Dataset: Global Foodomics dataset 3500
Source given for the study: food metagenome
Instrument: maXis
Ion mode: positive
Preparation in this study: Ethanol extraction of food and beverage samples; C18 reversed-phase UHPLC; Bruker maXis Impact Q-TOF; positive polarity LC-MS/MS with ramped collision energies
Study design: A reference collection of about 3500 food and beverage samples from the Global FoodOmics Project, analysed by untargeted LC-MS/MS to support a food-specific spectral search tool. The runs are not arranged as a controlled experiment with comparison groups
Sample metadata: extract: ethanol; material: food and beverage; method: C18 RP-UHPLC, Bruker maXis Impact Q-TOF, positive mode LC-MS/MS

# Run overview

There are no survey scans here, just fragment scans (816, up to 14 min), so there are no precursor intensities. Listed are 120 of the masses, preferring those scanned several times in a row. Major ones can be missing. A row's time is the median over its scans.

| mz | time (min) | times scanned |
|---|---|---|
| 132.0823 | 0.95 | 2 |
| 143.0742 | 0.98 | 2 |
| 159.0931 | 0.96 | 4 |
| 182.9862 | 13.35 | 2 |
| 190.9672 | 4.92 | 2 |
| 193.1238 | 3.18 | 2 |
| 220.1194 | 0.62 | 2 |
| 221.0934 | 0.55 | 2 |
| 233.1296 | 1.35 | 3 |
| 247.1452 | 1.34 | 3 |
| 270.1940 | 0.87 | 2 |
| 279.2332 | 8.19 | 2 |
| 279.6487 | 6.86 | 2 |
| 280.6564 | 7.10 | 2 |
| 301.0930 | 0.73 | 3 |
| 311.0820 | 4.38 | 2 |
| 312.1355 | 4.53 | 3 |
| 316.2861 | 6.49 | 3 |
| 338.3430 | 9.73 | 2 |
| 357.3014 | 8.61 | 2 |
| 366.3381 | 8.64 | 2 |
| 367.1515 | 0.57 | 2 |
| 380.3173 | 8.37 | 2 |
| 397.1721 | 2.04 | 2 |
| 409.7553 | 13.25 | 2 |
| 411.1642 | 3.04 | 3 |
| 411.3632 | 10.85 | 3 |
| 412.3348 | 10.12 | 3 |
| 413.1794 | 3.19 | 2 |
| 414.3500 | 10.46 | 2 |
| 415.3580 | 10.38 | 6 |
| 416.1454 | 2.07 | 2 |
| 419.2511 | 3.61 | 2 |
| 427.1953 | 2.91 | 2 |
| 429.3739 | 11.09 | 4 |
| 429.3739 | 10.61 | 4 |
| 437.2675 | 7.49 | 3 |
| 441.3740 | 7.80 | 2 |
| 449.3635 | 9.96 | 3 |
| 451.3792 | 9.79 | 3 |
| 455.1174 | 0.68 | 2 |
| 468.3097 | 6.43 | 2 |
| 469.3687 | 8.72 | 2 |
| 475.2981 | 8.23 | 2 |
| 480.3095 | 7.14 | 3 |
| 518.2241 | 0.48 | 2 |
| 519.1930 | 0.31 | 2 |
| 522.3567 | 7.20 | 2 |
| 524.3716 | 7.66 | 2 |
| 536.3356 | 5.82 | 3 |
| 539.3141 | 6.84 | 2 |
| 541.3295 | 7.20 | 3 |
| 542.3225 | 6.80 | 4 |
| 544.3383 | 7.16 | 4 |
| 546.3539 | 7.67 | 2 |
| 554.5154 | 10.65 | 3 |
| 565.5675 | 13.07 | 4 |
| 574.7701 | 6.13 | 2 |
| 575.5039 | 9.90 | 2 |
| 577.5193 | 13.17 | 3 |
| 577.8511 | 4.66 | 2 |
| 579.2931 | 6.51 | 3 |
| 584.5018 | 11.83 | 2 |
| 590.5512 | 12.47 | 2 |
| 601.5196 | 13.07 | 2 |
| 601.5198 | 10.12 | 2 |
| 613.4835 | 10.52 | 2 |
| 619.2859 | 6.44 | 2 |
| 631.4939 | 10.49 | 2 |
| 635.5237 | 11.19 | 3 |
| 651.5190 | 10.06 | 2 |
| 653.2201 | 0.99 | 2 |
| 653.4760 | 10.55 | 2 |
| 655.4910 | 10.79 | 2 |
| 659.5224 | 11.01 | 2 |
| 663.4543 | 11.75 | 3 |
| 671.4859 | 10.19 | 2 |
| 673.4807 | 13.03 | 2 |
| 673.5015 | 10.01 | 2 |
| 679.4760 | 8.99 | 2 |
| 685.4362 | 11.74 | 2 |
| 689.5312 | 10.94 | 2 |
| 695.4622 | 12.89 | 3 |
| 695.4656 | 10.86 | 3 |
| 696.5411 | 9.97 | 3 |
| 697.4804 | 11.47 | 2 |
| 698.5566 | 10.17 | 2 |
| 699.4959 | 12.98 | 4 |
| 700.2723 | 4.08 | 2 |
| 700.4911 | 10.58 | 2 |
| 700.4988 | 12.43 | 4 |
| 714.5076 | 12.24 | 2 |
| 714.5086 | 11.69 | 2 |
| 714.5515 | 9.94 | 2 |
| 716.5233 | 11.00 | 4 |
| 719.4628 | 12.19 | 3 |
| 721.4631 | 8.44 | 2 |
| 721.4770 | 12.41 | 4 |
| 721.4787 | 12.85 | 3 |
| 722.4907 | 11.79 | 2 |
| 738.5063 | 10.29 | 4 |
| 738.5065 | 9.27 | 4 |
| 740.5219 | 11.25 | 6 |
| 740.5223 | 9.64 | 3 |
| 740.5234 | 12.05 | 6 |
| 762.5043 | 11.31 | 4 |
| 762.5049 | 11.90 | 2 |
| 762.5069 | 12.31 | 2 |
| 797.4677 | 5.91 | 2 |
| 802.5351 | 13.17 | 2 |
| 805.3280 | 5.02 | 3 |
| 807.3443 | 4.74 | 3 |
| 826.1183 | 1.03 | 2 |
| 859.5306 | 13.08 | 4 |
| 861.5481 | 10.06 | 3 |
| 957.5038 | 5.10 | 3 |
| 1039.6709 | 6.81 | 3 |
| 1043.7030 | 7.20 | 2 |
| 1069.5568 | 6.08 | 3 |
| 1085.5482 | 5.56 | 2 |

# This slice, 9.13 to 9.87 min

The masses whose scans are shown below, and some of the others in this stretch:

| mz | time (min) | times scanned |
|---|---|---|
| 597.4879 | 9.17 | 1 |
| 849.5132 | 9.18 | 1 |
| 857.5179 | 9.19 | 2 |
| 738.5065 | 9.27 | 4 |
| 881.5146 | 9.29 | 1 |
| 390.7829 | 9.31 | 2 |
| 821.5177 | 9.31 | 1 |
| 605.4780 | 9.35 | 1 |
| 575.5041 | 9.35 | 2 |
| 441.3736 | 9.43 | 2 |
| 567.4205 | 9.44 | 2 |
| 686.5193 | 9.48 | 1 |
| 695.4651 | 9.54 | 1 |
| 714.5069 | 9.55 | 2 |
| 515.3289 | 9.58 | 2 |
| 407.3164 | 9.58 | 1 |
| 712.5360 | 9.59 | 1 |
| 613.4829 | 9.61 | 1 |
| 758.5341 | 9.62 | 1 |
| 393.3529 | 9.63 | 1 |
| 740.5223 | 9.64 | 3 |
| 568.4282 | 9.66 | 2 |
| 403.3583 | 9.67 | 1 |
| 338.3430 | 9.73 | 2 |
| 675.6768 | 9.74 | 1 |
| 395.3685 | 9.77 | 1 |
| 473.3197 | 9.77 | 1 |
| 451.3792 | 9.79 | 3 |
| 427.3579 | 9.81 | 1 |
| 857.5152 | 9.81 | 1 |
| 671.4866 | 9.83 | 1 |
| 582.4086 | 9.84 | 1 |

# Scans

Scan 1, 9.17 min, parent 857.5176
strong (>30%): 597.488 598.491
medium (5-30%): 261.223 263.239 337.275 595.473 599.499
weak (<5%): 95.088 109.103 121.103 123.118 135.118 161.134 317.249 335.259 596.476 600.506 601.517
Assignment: Likely formula C45H77O13P ([M+H]+, ion C45H78O13P+). Estimated probability 0.98. Likely class: Glycerophospholipids.
Assigned peaks:
261.223 C18H29O+
263.239 C18H31O+
337.275 C21H37O3+
597.488 C32H70O7P+

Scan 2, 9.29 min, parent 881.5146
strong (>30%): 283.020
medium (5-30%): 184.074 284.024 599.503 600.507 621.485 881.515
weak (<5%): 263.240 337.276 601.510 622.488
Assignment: Likely formula C45H79O13P ([M+Na]+, ion C45H79NaO13P+). Estimated probability 0.98.
Assigned peaks:
283.020 C6H13NaO9P+
881.515 C45H79NaO13P+ (precursor)

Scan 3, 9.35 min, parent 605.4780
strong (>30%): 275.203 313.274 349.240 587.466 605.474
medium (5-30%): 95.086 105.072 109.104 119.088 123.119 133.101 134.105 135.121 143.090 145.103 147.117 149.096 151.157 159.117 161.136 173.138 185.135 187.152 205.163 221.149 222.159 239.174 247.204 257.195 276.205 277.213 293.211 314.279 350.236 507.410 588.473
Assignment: By mass alone: 159.117 C12H15+, 145.103 C11H13+, 105.072 C8H9+, 95.086 C7H11+.

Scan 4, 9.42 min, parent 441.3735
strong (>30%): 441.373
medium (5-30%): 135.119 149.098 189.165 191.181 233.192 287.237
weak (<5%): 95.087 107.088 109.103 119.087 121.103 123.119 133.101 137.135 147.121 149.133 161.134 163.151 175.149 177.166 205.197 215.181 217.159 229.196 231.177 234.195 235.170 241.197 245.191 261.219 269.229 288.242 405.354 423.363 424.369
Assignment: [M+H]+ of C30H48O2, probably 11-oxo-alpha-amyrin, CC1CCC2(C)CCC3(C)C(=CC(=O)C4C5(C)CCC(O)C(C)(C)C5CCC43C)C2C1C. Estimated probability 0.72. Likely class: Prenol lipids.
Assigned peaks:
95.087 C7H11+
119.087 C9H11+
121.103 C9H13+
133.101 C10H13+
135.119 C10H15+
149.098 C10H13O+
149.133 C11H17+
161.134 C12H17+
175.149 C13H19+
177.166 C13H21+
189.165 C14H21+
191.181 C14H23+
205.197 C15H25+
215.181 C16H23+
217.159 C15H21O+
229.196 C17H25+
231.177 C16H23O+
233.192 C16H25O+
235.170 C15H23O2+
241.197 C18H25+
245.191 C17H25O+
269.229 C20H29+
405.354 C30H45+ loss of 2 H2O
423.363 C30H47O+ loss of H2O
441.373 C30H49O2+ (precursor)
Ranked candidates for C30H48O2 [M+H]+:
11-oxo-alpha-amyrin, CC1CCC2(C)CCC3(C)C(=CC(=O)C4C5(C)CCC(O)C(C)(C)C5CCC43C)C2C1C: 0.72
11-oxo-beta-amyrin, CC1(C)CCC2(C)CCC3(C)C(=CC(=O)C4C5(C)CCC(O)C(C)(C)C5CCC43C)C2C1: 0.16
not listed: 0.12

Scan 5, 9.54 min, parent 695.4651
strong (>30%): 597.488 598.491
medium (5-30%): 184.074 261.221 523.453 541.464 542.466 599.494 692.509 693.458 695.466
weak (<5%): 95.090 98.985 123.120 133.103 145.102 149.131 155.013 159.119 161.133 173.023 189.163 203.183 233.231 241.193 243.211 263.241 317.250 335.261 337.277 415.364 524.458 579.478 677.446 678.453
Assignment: Composition C39H68O8P+; not identified further.

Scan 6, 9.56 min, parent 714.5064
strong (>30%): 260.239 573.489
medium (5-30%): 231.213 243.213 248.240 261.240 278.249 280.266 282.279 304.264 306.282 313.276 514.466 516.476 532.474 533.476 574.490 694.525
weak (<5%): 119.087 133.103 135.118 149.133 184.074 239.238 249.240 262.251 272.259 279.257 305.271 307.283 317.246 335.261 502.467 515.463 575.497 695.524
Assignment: Lipid: PE 34:3 (C39H72NO8P, [M+H]+).
Assigned peaks:
231.213 C17H27+
243.213 C18H27+
248.240 C17H30N+
260.239 C18H30N+
272.259 C16H34NO2+
278.249 C18H32NO+
280.266 C18H34NO+
306.282 C20H36NO+
313.276 C19H37O3+
335.261 C21H35O3+
502.467 C33H60NO2+
514.466 C34H60NO2+
573.489 C37H65O4+
574.490 C36H64NO4+

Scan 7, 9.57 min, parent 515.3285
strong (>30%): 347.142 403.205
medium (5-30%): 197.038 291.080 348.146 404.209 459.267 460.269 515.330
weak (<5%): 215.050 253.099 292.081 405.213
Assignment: Likely formula C31H47O4P ([M+H]+, ion C31H48O4P+). Estimated probability 0.89.
Assigned peaks:
197.038 C9H10O3P+
291.080 C15H16O4P+
347.142 C19H24O4P+
403.205 C23H32O4P+
459.267 C27H40O4P+ loss of C4H8
515.330 C31H48O4P+ (precursor)
Ranked candidates for C31H47O4P [M+H]+:
CC(=O)CP(=O)(Oc1ccc(C(C)(C)C)cc1C(C)(C)C)Oc1ccc(C(C)(C)C)cc1C(C)(C)C (in silico): 0.06
CC(C)(C)c1cc2c(c(C(C)(C)C)c1)OP(=O)(O)Oc1c(cc(C(C)(C)C)cc1C(C)(C)C)CCC2: 0.06
not listed: 0.88

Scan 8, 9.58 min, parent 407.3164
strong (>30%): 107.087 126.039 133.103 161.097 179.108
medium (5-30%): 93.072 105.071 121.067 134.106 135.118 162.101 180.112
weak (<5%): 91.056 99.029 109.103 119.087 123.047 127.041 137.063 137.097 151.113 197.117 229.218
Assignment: Likely formula C25H42O4 ([M+H]+, ion C25H43O4+). Estimated probability 0.90.
Assigned peaks:
91.056 C7H7+
93.072 C7H9+
105.071 C8H9+
119.087 C9H11+
121.067 C8H9O+
133.103 C10H13+
135.118 C10H15+
151.113 C10H15O+
161.097 C11H13O+
179.108 C11H15O2+
Ranked candidates for C25H42O4 [M+H]+:
CCCCCCCCCCCCCC(=O)OC1CC(C)(C)C2=CC(=O)OC2(C)C1 (in silico): 0.21
not listed: 0.79

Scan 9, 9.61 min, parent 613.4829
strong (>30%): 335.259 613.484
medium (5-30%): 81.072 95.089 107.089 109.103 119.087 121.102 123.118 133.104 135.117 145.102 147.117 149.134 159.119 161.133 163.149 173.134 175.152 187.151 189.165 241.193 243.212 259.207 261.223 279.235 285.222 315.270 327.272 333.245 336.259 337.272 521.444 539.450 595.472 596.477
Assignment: Likely formula C39H64O5 ([M+H]+, ion C39H65O5+). Estimated probability 0.94. Likely class: Glycerolipids.
Assigned peaks:
81.072 C6H9+
109.103 C8H13+
119.087 C9H11+
121.102 C9H13+
123.118 C9H15+
135.117 C10H15+
145.102 C11H13+
149.134 C11H17+
159.119 C12H15+
163.149 C12H19+
173.134 C13H17+
187.151 C14H19+
189.165 C14H21+
243.212 C18H27+
259.207 C18H27O+
261.223 C18H29O+
279.235 C18H31O2+
285.222 C20H29O+
315.270 C22H35O+
327.272 C23H35O+
333.245 C21H33O3+
335.259 C21H35O3+
539.450 C36H59O3+ loss of C3H6O2
613.484 C39H65O5+ (precursor)

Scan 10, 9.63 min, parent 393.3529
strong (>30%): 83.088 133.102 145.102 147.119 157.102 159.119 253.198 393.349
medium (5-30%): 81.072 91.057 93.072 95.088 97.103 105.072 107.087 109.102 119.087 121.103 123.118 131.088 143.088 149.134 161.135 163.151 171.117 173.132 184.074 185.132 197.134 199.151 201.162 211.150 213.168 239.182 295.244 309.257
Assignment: By mass alone: 161.135 C12H17+, 159.119 C12H15+, 157.102 C12H13+, 149.134 C11H17+, 147.119 C11H15+, 145.102 C11H13+, 133.102 C10H13+, 131.088 C10H11+, 123.118 C9H15+, 121.103 C9H13+, 119.087 C9H11+, 109.102 C8H13+, 107.087 C8H11+, 97.103 C7H13+.

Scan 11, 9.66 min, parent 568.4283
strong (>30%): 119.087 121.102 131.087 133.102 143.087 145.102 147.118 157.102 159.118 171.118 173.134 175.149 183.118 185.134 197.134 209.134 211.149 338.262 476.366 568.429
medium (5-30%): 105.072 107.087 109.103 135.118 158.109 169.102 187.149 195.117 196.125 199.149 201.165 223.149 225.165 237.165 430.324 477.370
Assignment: By mass alone: 173.134 C13H17+, 171.118 C13H15+, 169.102 C13H13+, 159.118 C12H15+, 157.102 C12H13+, 147.118 C11H15+, 145.102 C11H13+, 143.087 C11H11+, 135.118 C10H15+, 133.102 C10H13+, 131.087 C10H11+, 121.102 C9H13+, 119.087 C9H11+, 109.103 C8H13+, 105.072 C8H9+.

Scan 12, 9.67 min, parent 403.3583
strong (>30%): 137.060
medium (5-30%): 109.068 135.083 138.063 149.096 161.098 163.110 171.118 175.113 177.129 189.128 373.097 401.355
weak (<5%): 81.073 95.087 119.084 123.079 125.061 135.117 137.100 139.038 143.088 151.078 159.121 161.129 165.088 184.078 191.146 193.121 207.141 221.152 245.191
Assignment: Tentative formulas, best first: C27H47O2+ 0.70. Top candidate: [M+H]+ of C27H46O2. If C27H47O2+: fragment formulas: 245.191 C17H25O+, 189.128 C13H17O+, 177.129 C12H17O+, 175.113 C12H15O+, 171.118 C13H15+, 161.098 C11H13O+, 137.060 C8H9O2+.

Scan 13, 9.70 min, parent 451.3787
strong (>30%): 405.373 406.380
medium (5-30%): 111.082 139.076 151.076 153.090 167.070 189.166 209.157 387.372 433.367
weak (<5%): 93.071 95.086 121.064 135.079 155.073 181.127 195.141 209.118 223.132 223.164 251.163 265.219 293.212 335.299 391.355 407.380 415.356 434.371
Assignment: Best ion formula, uncertain: C28H51O4+. This scan alone may not settle the call.

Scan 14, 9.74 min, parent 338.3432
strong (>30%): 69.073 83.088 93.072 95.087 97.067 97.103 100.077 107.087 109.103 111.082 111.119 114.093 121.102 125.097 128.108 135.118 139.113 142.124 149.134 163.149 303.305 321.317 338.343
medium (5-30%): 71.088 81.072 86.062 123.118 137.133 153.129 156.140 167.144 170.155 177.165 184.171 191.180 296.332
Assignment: Likely formula C22H43NO ([M+H]+, ion C22H44NO+). Estimated probability 0.97. Likely class: Fatty Acyls.
Assigned peaks:
95.087 C7H11+
97.067 C6H9O+
100.077 C5H10NO+
107.087 C8H11+
109.103 C8H13+
111.082 C7H11O+
114.093 C6H12NO+
121.102 C9H13+
123.118 C9H15+
125.097 C8H13O+
128.108 C7H14NO+
135.118 C10H15+
137.133 C10H17+
139.113 C9H15O+
142.124 C8H16NO+
149.134 C11H17+
153.129 C10H17O+
156.140 C9H18NO+
163.149 C12H19+
167.144 C11H19O+
170.155 C10H20NO+
177.165 C13H21+
184.171 C11H22NO+
296.332 C20H42N+ loss of C2H2O
303.305 C22H39+ loss of H2O + NH3
321.317 C22H41O+ loss of NH3
338.343 C22H44NO+ (precursor)

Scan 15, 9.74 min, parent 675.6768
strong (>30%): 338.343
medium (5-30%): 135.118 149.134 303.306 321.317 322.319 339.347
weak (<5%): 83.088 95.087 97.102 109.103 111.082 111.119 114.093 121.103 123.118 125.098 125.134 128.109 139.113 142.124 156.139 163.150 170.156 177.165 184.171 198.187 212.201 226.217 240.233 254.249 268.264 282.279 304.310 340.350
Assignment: Appears at about the same time as scan 14, and the two masses fit one molecule, C22H43NO, as [M+H]+ there and [2M+H]+ here. That would make the ion C44H87N2O2+.
Assigned peaks:
135.118 C10H15+
149.134 C11H17+
303.306 C22H39+
321.317 C22H41O+
338.343 C22H44NO+

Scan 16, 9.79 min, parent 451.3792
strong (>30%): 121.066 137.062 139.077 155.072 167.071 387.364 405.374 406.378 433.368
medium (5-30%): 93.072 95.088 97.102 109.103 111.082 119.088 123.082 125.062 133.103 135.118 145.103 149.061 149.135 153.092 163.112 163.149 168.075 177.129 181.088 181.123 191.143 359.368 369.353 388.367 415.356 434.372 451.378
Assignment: Best ion formula, uncertain: C28H51O4+. Estimated probability 0.88.
Assigned peaks:
97.102 C7H13+
109.103 C8H13+
111.082 C7H11O+
121.066 C8H9O+
123.082 C8H11O+
133.103 C10H13+
135.118 C10H15+
137.062 C8H9O2+
139.077 C8H11O2+
145.103 C11H13+
149.061 C9H9O2+
153.092 C9H13O2+
155.072 C8H11O3+
163.112 C11H15O+
163.149 C12H19+
167.071 C9H11O3+
177.129 C12H17O+
181.088 C10H13O3+
181.123 C11H17O2+
191.143 C13H19O+
359.368 C26H47+ loss of C2H4O4
369.353 C27H45+
387.364 C27H47O+ loss of CH2O2 + H2O
405.374 C27H49O2+ loss of CH2O2
433.368 C28H49O3+ loss of H2O
451.378 C28H51O4+ (precursor)

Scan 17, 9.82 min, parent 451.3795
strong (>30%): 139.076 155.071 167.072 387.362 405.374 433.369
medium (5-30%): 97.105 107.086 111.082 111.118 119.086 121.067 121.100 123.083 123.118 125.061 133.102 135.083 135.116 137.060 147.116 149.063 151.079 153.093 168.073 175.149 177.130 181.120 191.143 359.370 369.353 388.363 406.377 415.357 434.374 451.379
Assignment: Best ion formula, uncertain: C28H51O4+. Estimated probability 0.88.
Assigned peaks:
107.086 C8H11+
111.082 C7H11O+
111.118 C8H15+
119.086 C9H11+
123.118 C9H15+
125.061 C7H9O2+
133.102 C10H13+
137.060 C8H9O2+
139.076 C8H11O2+
153.093 C9H13O2+
155.071 C8H11O3+
167.072 C9H11O3+
175.149 C13H19+
359.370 C26H47+ loss of C2H4O4
369.353 C27H45+
405.374 C27H49O2+ loss of CH2O2
433.369 C28H49O3+ loss of H2O
451.379 C28H51O4+ (precursor)

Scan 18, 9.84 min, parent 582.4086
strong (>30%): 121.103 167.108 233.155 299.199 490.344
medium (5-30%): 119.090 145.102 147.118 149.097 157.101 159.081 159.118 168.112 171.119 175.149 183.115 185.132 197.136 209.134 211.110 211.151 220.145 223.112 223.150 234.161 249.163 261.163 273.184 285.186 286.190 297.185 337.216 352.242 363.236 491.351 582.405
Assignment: By mass alone: 171.119 C13H15+, 159.118 C12H15+, 147.118 C11H15+, 145.102 C11H13+, 121.103 C9H13+.

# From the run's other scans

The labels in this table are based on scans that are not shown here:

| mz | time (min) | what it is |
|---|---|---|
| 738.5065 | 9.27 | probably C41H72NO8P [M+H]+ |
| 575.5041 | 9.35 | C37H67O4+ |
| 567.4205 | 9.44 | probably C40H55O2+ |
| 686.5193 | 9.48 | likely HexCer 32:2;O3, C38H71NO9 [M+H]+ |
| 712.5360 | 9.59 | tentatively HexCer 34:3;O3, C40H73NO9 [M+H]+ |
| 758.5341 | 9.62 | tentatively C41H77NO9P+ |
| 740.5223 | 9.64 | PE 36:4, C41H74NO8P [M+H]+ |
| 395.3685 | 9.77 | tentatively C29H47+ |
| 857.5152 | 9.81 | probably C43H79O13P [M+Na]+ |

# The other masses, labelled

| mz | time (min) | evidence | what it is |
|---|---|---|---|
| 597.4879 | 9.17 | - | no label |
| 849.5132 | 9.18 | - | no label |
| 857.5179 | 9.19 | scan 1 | probably C45H77O13P [M+H]+ |
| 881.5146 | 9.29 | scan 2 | probably C45H79O13P [M+Na]+ |
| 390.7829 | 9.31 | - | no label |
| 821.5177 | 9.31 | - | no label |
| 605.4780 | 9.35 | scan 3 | no label |
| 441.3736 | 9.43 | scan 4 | likely 11-oxo-alpha-amyrin, C30H48O2 [M+H]+ |
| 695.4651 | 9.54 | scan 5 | probably C39H68O8P+ |
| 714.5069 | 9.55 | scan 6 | PE 34:3, C39H72NO8P [M+H]+ |
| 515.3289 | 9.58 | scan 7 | probably C31H47O4P [M+H]+ |
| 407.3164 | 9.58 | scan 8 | probably C25H42O4 [M+H]+ |
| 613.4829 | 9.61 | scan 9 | probably C39H64O5 [M+H]+ |
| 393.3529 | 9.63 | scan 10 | no label |
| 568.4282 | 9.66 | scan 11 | no label |
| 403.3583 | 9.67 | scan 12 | no label |
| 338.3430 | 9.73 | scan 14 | probably C22H43NO [M+H]+ |
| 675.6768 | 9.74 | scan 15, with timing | probably [2M+H]+ of the molecule that gives 338.3430 (C22H43NO) |
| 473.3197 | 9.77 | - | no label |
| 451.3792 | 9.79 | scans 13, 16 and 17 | tentatively C28H51O4+ |
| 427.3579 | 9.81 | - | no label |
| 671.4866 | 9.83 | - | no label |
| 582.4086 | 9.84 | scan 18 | no label |

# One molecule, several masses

- At 9.73 min, 2 masses probably come from one molecule, C22H43NO: 338.3430 [M+H]+ and 675.6768 [2M+H]+.